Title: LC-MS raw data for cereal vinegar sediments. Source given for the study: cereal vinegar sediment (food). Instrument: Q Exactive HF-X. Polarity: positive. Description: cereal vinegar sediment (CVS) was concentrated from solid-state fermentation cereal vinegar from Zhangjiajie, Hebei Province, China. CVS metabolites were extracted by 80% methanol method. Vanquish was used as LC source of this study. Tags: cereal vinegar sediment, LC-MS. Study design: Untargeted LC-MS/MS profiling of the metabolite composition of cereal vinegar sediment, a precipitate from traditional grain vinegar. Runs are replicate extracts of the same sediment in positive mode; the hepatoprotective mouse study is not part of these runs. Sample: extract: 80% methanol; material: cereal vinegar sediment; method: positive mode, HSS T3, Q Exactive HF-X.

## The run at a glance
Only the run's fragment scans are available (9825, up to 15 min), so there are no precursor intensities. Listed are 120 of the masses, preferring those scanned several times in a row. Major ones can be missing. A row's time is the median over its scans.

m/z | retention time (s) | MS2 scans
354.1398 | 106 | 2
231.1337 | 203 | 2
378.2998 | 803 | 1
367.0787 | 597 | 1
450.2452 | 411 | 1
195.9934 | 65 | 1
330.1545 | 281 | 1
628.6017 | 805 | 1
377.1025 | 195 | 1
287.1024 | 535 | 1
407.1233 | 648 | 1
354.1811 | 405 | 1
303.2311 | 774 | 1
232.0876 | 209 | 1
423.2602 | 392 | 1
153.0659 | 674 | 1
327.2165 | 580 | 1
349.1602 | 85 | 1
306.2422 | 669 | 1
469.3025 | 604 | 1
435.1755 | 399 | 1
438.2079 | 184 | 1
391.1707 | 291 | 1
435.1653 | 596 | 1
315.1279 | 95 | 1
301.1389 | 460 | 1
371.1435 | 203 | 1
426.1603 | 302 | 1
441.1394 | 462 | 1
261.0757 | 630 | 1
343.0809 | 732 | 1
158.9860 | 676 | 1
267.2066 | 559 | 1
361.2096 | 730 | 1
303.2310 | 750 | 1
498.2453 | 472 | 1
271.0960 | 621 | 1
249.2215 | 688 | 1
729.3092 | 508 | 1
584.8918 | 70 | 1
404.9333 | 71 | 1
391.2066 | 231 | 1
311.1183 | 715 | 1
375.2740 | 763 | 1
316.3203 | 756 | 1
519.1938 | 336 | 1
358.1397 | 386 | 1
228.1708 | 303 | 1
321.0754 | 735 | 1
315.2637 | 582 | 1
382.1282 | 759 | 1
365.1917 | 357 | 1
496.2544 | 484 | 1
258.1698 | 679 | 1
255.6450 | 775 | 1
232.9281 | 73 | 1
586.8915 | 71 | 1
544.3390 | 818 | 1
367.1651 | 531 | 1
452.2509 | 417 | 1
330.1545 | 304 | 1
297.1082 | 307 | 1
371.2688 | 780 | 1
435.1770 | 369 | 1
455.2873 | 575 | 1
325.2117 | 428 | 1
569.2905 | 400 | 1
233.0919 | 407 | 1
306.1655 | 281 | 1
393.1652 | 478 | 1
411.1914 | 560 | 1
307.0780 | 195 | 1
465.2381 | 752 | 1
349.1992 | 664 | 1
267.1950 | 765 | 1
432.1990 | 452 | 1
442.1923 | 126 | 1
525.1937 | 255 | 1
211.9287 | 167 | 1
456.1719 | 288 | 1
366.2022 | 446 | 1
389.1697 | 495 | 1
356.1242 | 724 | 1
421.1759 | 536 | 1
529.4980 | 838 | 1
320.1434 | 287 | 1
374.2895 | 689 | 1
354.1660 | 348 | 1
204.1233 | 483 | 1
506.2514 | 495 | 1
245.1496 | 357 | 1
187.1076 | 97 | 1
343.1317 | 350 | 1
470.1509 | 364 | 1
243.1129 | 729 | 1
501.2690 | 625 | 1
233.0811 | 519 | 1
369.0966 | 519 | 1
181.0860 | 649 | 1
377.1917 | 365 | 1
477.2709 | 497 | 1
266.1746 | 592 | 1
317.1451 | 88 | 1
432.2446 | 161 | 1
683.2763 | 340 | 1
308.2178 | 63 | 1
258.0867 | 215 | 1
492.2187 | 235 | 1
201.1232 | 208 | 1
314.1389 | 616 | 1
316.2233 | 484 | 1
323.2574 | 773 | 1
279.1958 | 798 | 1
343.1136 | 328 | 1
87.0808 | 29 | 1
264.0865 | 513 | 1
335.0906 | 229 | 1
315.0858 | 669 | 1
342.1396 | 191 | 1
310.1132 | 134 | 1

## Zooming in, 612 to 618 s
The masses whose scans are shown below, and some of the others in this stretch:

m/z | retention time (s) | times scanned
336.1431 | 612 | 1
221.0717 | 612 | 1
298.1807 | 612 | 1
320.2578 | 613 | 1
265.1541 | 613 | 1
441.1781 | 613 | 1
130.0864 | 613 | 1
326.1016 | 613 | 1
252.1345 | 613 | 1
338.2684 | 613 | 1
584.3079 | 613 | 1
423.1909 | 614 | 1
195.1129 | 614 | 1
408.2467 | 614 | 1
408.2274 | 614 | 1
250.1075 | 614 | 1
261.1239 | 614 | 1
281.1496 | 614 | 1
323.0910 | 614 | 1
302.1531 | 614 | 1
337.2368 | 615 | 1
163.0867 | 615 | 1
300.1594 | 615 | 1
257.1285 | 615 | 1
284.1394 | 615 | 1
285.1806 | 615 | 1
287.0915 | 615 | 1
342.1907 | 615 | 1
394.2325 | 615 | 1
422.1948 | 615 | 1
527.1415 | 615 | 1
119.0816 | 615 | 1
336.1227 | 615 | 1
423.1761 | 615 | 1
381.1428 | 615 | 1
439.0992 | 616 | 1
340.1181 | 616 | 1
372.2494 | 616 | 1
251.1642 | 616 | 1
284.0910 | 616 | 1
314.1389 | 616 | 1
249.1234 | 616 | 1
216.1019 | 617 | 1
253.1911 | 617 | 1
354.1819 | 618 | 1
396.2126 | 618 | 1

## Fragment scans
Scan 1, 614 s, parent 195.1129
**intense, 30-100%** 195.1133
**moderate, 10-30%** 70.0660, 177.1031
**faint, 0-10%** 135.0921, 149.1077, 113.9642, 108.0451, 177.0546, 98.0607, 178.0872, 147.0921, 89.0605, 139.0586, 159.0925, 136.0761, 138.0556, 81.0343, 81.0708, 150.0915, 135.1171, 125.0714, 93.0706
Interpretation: Composition C10H15N2O2+; not identified further.
Assigned peaks: m/z 70.0660 C4H8N+; m/z 81.0343 C5H5O+; m/z 81.0708 C6H9+; m/z 93.0706 C7H9+; m/z 98.0607 C5H8NO+ (loss of C5H7NO); m/z 108.0451 C6H6NO+ (loss of C4H9NO); m/z 125.0714 C6H9N2O+ (loss of C4H6O); m/z 135.0921 C8H11N2+ (loss of C2H4O2); m/z 136.0761 C8H10NO+ (loss of C2H5NO); m/z 138.0556 C7H8NO2+ (loss of C3H7N); m/z 147.0921 C9H11N2+ (loss of CH4O2); m/z 149.1077 C9H13N2+ (loss of CH2O2); m/z 150.0915 C9H12NO+ (loss of CH3NO); m/z 159.0925 C10H11N2+ (loss of 2 H2O); m/z 177.1031 C10H13N2O+ (loss of H2O); m/z 178.0872 C10H12NO2+ (loss of NH3); m/z 195.1133 precursor

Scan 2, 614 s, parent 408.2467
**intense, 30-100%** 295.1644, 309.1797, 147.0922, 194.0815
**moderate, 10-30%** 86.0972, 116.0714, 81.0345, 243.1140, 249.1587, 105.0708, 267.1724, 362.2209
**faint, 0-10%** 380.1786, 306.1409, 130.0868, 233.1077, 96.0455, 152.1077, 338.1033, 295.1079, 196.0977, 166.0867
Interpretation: Ion formula probably C19H35N3NaO5+. This ion alone may not settle the call.
Assigned peaks: m/z 81.0345 C5H5O+; m/z 86.0972 C5H12N+; m/z 96.0455 C5H6NO+; m/z 105.0708 C8H9+; m/z 116.0714 C5H10NO2+; m/z 130.0868 C6H12NO2+; m/z 147.0922 C9H11N2+; m/z 152.1077 C9H14NO+; m/z 166.0867 C9H12NO2+; m/z 194.0815 C10H12NO3+; m/z 196.0977 C10H14NO3+; m/z 249.1587 C12H22N2NaO2+; m/z 295.1644 C13H24N2NaO4+; m/z 309.1797 C14H26N2NaO4+ (loss of C5H9NO)

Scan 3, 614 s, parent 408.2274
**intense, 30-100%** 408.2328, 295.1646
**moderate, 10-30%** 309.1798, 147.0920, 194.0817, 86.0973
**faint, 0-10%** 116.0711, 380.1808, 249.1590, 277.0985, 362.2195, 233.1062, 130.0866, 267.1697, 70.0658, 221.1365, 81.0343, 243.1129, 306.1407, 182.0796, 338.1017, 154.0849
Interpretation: By mass alone: 147.0920 C9H11N2+, 130.0866 C6H12NO2+, 116.0711 C5H10NO2+, 86.0973 C5H12N+, 81.0343 C5H5O+, 70.0658 C4H8N+. Often a marker: 86.0973 (leucine or isoleucine immonium); isomers are possible. No confident formula. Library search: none.

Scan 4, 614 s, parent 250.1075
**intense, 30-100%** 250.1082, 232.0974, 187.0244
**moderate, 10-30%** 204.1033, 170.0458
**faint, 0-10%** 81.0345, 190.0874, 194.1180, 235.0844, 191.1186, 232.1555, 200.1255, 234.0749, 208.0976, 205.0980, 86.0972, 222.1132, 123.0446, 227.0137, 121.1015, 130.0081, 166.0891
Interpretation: Composition C13H16NO4+; not identified further.
Assigned peaks: m/z 81.0345 C5H5O+; m/z 86.0972 C5H12N+; m/z 170.0458 C7H8NO4+ (loss of C6H8); m/z 190.0874 C11H12NO2+ (loss of C2H4O2); m/z 194.1180 C11H16NO2+ (loss of C2O2); m/z 204.1033 C12H14NO2+ (loss of CH2O2); m/z 208.0976 C11H14NO3+ (loss of C2H2O); m/z 222.1132 C12H16NO3+ (loss of CO); m/z 232.0974 C13H14NO3+ (loss of H2O); m/z 250.1082 precursor

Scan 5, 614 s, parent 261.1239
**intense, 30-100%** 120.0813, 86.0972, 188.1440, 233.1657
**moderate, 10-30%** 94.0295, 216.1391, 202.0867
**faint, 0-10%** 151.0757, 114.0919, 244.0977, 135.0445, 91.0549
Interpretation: [M+H]+ of C14H16N2O3; a weak lead is cyclo(tyrosyl-prolyl), O=C1NC(Cc2ccc(O)cc2)C(=O)N2CCCC12 or something close to it.
Assigned peaks: m/z 86.0972 C5H12N+; m/z 94.0295 C5H4NO+; m/z 114.0919 C6H12NO+; m/z 120.0813 C8H10N+; m/z 151.0757 C9H11O2+; m/z 202.0867 C12H12NO2+ (loss of C2H5NO); m/z 244.0977 C14H14NO3+ (loss of NH3)

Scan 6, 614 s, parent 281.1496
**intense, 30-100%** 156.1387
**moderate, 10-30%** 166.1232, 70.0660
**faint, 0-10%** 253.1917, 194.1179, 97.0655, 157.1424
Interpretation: Ion formula probably C14H21N2O4+.
Assigned peaks: m/z 70.0660 C4H8N+; m/z 156.1387 C9H18NO+; m/z 166.1232 C10H16NO+

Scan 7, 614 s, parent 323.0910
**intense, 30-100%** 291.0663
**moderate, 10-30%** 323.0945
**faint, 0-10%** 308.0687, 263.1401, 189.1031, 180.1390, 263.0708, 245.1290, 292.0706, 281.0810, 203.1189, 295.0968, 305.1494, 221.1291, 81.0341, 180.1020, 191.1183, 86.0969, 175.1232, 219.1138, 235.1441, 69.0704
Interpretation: Ion formula probably C19H15O5+.
Assigned peaks: m/z 263.0708 C17H11O3+ (loss of C2H4O2); m/z 281.0810 C17H13O4+ (loss of C2H2O); m/z 291.0663 C18H11O4+ (loss of CH4O); m/z 295.0968 C18H15O4+ (loss of CO); m/z 323.0945 precursor

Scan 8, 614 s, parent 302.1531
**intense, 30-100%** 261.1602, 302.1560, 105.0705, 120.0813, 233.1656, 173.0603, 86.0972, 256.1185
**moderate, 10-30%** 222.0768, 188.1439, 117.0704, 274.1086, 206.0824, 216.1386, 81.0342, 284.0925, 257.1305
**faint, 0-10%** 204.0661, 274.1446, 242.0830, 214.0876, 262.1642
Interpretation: By mass alone: 120.0813 C8H10N+, 117.0704 C9H9+, 105.0705 C8H9+, 86.0972 C5H12N+, 81.0342 C5H5O+. Often a marker: 120.0813 (phenylalanine immonium), 86.0972 (leucine or isoleucine immonium); isomers are possible. No confident formula. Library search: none.

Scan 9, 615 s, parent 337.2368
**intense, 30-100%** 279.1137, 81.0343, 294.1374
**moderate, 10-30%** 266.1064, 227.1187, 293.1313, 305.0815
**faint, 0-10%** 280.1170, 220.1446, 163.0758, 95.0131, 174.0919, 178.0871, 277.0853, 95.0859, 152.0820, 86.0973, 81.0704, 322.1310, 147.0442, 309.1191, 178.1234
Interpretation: Likely formula C20H32O4 ([M+H]+, ion C20H33O4+).

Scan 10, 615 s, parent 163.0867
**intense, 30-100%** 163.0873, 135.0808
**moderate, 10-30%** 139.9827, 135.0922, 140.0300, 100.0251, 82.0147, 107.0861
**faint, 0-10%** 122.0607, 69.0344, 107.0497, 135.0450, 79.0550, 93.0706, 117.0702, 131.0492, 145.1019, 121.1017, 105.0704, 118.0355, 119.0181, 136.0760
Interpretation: Ion formula probably C9H11N2O+.

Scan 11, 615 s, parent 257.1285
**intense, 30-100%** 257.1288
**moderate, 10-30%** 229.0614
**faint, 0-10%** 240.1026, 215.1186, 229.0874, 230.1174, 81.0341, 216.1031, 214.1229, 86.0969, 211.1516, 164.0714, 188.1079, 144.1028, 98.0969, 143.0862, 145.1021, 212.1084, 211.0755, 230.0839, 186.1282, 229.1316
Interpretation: Ion formula probably C15H17N2O2+.
Assigned peaks: m/z 81.0341 C5H5O+; m/z 86.0969 C5H12N+; m/z 98.0969 C6H12N+; m/z 143.0862 C11H11+; m/z 145.1021 C11H13+; m/z 164.0714 C9H10NO2+ (loss of C6H7N); m/z 186.1282 C13H16N+ (loss of C2HNO2); m/z 188.1079 C12H14NO+ (loss of C3H3NO); m/z 211.0755 C14H11O2+ (loss of CH6N2); m/z 212.1084 C14H14NO+ (loss of CH3NO); m/z 214.1229 C14H16NO+ (loss of HNCO); m/z 215.1186 C13H15N2O+ (loss of C2H2O); m/z 216.1031 C13H14NO2+ (loss of C2H3N); m/z 240.1026 C15H14NO2+ (loss of NH3); m/z 257.1288 precursor

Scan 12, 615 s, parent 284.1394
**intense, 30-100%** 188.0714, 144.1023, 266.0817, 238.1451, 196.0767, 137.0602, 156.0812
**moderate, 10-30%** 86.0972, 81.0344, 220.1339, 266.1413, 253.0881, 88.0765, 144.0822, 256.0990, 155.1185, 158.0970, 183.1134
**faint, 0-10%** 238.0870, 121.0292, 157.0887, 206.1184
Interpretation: Ion formula probably C16H18N3O2+.
Chance of each structure for C16H17N3O2 [M+H]+: CC1c2[nH]c3ccccc3c2CC2C(=O)N(C)CC(=O)N21 0.16; none of these 0.84
Assigned peaks: m/z 81.0344 C5H5O+; m/z 86.0972 C5H12N+; m/z 88.0765 C4H10NO+; m/z 121.0292 C7H5O2+; m/z 137.0602 C8H9O2+; m/z 144.0822 C10H10N+; m/z 156.0812 C11H10N+; m/z 158.0970 C11H12N+; m/z 188.0714 C11H10NO2+ (loss of C5H8N2); m/z 196.0767 C13H10NO+ (loss of C3H8N2O); m/z 206.1184 C12H16NO2+ (loss of C4H2N2); m/z 238.0870 C15H12NO2+ (loss of CH6N2)

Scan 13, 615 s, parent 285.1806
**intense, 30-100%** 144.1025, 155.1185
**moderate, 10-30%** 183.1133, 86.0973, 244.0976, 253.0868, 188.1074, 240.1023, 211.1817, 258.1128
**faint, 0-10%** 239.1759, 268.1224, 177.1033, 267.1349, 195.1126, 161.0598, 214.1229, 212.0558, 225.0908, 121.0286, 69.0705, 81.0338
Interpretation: Composition C14H25N2O4+; not identified further.
Assigned peaks: m/z 69.0705 C5H9+; m/z 81.0338 C5H5O+; m/z 86.0973 C5H12N+; m/z 121.0286 C7H5O2+; m/z 144.1025 C7H14NO2+; m/z 155.1185 C8H15N2O+; m/z 183.1133 C9H15N2O2+; m/z 188.1074 C12H14NO+; m/z 211.1817 C12H23N2O+ (loss of C2H2O3); m/z 214.1229 C14H16NO+; m/z 239.1759 C13H23N2O2+ (loss of CH2O2)

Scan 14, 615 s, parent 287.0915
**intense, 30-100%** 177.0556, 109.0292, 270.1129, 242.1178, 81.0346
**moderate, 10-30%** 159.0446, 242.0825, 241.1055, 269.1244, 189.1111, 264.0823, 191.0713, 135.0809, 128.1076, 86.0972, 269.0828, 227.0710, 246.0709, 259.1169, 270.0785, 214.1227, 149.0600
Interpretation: Losses from the precursor: H2O to 269.0828, C2H4O2 to 227.0710. By mass alone: 135.0809 C9H11O+, 128.1076 C7H14NO+, 109.0292 C6H5O2+, 86.0972 C5H12N+. Often a marker: 86.0972 (leucine or isoleucine immonium); isomers are possible. No confident formula. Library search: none.

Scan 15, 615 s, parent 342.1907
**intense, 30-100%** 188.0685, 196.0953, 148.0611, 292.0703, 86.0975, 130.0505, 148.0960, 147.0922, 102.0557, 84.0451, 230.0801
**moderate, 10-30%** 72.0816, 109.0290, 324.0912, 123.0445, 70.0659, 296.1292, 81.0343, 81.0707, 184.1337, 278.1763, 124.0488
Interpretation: Likely formula C17H27NO6 ([M+H]+, ion C17H28NO6+).
Assigned peaks: m/z 70.0659 C4H8N+; m/z 72.0816 C4H10N+; m/z 81.0343 C5H5O+; m/z 81.0707 C6H9+; m/z 84.0451 C4H6NO+; m/z 86.0975 C5H12N+; m/z 102.0557 C4H8NO2+; m/z 109.0290 C6H5O2+; m/z 123.0445 C7H7O2+; m/z 130.0505 C5H8NO3+; m/z 148.0611 C5H10NO4+; m/z 184.1337 C10H18NO2+; m/z 230.0801 C10H14O6+•; m/z 278.1763 C16H24NO3+ (loss of CH2O2 + H2O)

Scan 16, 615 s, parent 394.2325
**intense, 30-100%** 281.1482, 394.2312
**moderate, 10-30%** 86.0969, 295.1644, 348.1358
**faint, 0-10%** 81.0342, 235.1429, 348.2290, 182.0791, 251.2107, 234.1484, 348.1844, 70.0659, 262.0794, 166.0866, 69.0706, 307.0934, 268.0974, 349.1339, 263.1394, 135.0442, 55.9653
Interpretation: By mass alone: 86.0969 C5H12N+, 81.0342 C5H5O+, 70.0659 C4H8N+, 69.0706 C5H9+. Often a marker: 86.0969 (leucine or isoleucine immonium); isomers are possible. No confident formula. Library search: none.

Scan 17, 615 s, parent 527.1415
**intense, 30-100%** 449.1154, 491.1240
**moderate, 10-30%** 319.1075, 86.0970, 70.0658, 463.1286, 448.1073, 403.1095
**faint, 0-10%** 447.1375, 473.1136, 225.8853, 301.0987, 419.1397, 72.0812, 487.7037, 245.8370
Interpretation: Losses from the precursor: 2 H2O to 491.1240, CH2O2 + H2O to 463.1286. By mass alone: 86.0970 C5H12N+, 72.0812 C4H10N+, 70.0658 C4H8N+. Often a marker: 86.0970 (leucine or isoleucine immonium), 70.0658 (proline immonium); isomers are possible. No confident formula. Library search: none.

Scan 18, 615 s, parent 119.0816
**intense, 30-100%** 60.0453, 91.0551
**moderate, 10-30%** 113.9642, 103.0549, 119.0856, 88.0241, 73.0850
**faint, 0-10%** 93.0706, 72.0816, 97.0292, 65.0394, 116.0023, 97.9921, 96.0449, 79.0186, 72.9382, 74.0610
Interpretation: Ion formula probably C4H11N2O2+. This spectrum alone may not be enough to confirm it.

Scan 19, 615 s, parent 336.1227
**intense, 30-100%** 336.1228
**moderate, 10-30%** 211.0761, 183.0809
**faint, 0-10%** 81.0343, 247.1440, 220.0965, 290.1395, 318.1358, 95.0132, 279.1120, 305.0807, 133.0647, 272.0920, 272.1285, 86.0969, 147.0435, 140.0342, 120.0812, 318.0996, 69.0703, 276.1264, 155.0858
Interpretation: Ion formula probably C20H18NO4+. This ion alone may not settle the call.
Assigned peaks: m/z 69.0703 C5H9+; m/z 81.0343 C5H5O+; m/z 95.0132 C5H3O2+; m/z 120.0812 C8H10N+; m/z 133.0647 C9H9O+; m/z 140.0342 C6H6NO3+; m/z 155.0858 C12H11+; m/z 183.0809 C13H11O+; m/z 211.0761 C14H11O2+; m/z 272.0920 C15H14NO4+ (loss of C5H4); m/z 336.1228 precursor

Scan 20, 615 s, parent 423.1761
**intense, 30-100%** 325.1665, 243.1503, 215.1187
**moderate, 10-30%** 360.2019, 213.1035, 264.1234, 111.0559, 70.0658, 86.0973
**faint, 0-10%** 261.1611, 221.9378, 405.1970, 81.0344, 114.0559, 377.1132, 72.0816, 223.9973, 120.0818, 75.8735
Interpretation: Ranked ion formulas (unconfirmed): C20H27N2O8+ 0.63. If right, neutral C20H26N2O8, [M+H]+. Assuming C20H27N2O8+: fragment formulas: 325.1665 C17H25O6+, 264.1234 C14H18NO4+, 261.1611 C15H21N2O2+, 243.1503 C15H19N2O+, 215.1187 C13H15N2O+, 213.1035 C13H13N2O+, 120.0818 C8H10N+, 114.0559 C5H8NO2+, 111.0559 C5H7N2O+, 86.0973 C5H12N+, 81.0344 C5H5O+, 72.0816 C4H10N+, 70.0658 C4H8N+. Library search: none.

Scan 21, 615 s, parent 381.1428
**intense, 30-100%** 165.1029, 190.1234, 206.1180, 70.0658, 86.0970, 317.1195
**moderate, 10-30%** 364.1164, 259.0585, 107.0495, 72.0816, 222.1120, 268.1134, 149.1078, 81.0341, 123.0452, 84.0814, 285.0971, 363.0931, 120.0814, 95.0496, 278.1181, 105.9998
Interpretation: By mass alone: 165.1029 C9H13N2O+, 149.1078 C9H13N2+, 123.0452 C7H7O2+, 120.0814 C8H10N+, 107.0495 C7H7O+, 95.0496 C6H7O+, 86.0970 C5H12N+, 84.0814 C5H10N+, 81.0341 C5H5O+, 72.0816 C4H10N+, 70.0658 C4H8N+. Often a marker: 120.0814 (phenylalanine immonium), 86.0970 (leucine or isoleucine immonium), 84.0814 (lysine or pipecolate immonium); isomers are possible. Ranked ion formulas (unconfirmed): C21H21N2O5+ 0.31. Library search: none.

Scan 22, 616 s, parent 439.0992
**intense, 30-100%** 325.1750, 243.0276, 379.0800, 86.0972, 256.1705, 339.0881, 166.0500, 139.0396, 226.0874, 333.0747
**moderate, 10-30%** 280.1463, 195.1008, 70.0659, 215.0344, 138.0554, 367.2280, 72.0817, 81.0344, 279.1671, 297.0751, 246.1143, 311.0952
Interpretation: Losses from the precursor: C2H4O2 to 379.0800. By mass alone: 139.0396 C7H7O3+, 138.0554 C7H8NO2+, 86.0972 C5H12N+, 81.0344 C5H5O+, 72.0817 C4H10N+, 70.0659 C4H8N+. Often a marker: 86.0972 (leucine or isoleucine immonium), 70.0659 (proline immonium); isomers are possible. No confident formula. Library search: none.

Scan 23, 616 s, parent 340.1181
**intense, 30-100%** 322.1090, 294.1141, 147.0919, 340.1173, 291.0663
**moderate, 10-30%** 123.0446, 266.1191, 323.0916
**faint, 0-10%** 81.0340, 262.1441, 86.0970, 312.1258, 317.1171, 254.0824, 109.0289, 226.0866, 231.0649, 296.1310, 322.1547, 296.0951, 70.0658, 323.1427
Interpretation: Losses from the precursor: H2O to 322.1090, CH2O2 to 294.1141, C2H2O3 to 266.1191. By mass alone: 147.0919 C9H11N2+, 123.0446 C7H7O2+, 109.0289 C6H5O2+, 86.0970 C5H12N+, 81.0340 C5H5O+. Ranked ion formulas (unconfirmed): C11H22N3O7S+ 0.13. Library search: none.

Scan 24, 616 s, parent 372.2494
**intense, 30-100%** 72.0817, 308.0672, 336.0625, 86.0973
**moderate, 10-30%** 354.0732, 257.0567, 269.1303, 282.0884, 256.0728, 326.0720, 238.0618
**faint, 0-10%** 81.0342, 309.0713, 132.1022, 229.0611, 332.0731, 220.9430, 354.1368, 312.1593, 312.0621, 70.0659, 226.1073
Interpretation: Ion formula probably C18H34N3O5+. Much of the strong signal is not assigned to this ion.

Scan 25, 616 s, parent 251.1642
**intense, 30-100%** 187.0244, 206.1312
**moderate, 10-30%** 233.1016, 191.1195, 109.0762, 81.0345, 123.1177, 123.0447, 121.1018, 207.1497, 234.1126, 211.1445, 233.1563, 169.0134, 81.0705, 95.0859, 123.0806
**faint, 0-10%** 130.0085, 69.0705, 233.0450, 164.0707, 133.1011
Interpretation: Likely formula C15H22O3 ([M+H]+, ion C15H23O3+).

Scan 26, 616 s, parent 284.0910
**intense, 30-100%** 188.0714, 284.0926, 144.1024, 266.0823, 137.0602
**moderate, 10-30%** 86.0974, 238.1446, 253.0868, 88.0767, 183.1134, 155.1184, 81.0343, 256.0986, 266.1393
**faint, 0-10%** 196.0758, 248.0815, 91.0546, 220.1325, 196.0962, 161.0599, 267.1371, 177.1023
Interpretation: Losses from the precursor: H2O to 266.0823. Ranked ion formulas (unconfirmed): C16H14NO4+ 0.70; C11H15ClN5O2+ 0.25. If right, neutral C16H13NO4, [M+H]+. Assuming C16H14NO4+: assigned product ions: 266.0823 C16H12NO3+, 256.0986 C15H14NO3+, 196.0758 C13H10NO+, 188.0714 C11H10NO2+, 161.0599 C10H9O2+, 137.0602 C8H9O2+, 91.0546 C7H7+, 81.0343 C5H5O+. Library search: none.

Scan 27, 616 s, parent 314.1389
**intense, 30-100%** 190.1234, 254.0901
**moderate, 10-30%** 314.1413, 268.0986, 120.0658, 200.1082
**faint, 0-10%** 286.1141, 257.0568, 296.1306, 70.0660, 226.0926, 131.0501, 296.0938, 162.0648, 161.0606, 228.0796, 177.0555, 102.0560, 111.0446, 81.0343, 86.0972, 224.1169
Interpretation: Ion formula probably C18H20NO4+.
Assigned peaks: m/z 70.0660 C4H8N+; m/z 81.0343 C5H5O+; m/z 86.0972 C5H12N+; m/z 102.0560 C4H8NO2+; m/z 111.0446 C6H7O2+; m/z 120.0658 C4H10NO3+; m/z 131.0501 C9H7O+; m/z 161.0606 C10H9O2+; m/z 177.0555 C10H9O3+; m/z 190.1234 C12H16NO+; m/z 200.1082 C13H14NO+; m/z 268.0986 C16H14NO3+ (loss of C2H6O); m/z 296.1306 C18H18NO3+ (loss of H2O); m/z 314.1413 precursor

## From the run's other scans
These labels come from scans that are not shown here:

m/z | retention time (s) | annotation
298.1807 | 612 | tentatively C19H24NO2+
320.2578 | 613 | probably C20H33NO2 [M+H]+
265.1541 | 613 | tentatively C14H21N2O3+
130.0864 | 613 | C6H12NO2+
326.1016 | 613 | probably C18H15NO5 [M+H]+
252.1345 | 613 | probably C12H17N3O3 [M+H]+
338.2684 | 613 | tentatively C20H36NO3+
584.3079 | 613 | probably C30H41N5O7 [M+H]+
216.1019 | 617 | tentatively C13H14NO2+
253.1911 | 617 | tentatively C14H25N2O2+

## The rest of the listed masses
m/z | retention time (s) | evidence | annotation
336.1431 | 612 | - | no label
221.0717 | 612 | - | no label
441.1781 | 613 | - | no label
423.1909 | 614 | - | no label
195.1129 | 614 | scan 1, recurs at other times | C10H15N2O2+ (perhaps background, or a peak's tail)
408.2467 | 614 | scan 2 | tentatively C19H35N3NaO5+
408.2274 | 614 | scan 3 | no label
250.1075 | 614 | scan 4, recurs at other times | C13H16NO4+ (perhaps background, or a peak's tail)
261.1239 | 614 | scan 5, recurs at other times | tentatively cyclo(tyrosyl-prolyl) or an isomer, C14H16N2O3 [M+H]+ (perhaps background, or a peak's tail)
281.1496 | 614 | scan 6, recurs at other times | tentatively C14H21N2O4+ (perhaps background, or a peak's tail)
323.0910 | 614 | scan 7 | tentatively C19H15O5+
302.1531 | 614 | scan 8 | no label
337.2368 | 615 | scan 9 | probably C20H32O4 [M+H]+
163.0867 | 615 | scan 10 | tentatively C9H11N2O+
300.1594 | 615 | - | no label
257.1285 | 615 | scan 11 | tentatively C15H17N2O2+
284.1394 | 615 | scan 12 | tentatively C16H18N3O2+
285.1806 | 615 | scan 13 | C14H25N2O4+
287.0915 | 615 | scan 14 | no label
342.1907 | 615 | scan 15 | probably C17H27NO6 [M+H]+
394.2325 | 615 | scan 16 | no label
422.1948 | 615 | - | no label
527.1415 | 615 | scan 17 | no label
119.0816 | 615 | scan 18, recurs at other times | tentatively C4H11N2O2+ (perhaps background, or a peak's tail)
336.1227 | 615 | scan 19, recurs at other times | tentatively C20H18NO4+ (perhaps background, or a peak's tail)
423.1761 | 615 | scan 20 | no label
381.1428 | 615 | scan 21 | no label
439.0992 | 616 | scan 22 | no label
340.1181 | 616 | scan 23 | no label
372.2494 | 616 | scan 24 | tentatively C18H34N3O5+ (the spectrum may be mixed)
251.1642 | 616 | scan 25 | probably C15H22O3 [M+H]+
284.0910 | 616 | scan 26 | no label
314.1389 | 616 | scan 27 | tentatively C18H20NO4+
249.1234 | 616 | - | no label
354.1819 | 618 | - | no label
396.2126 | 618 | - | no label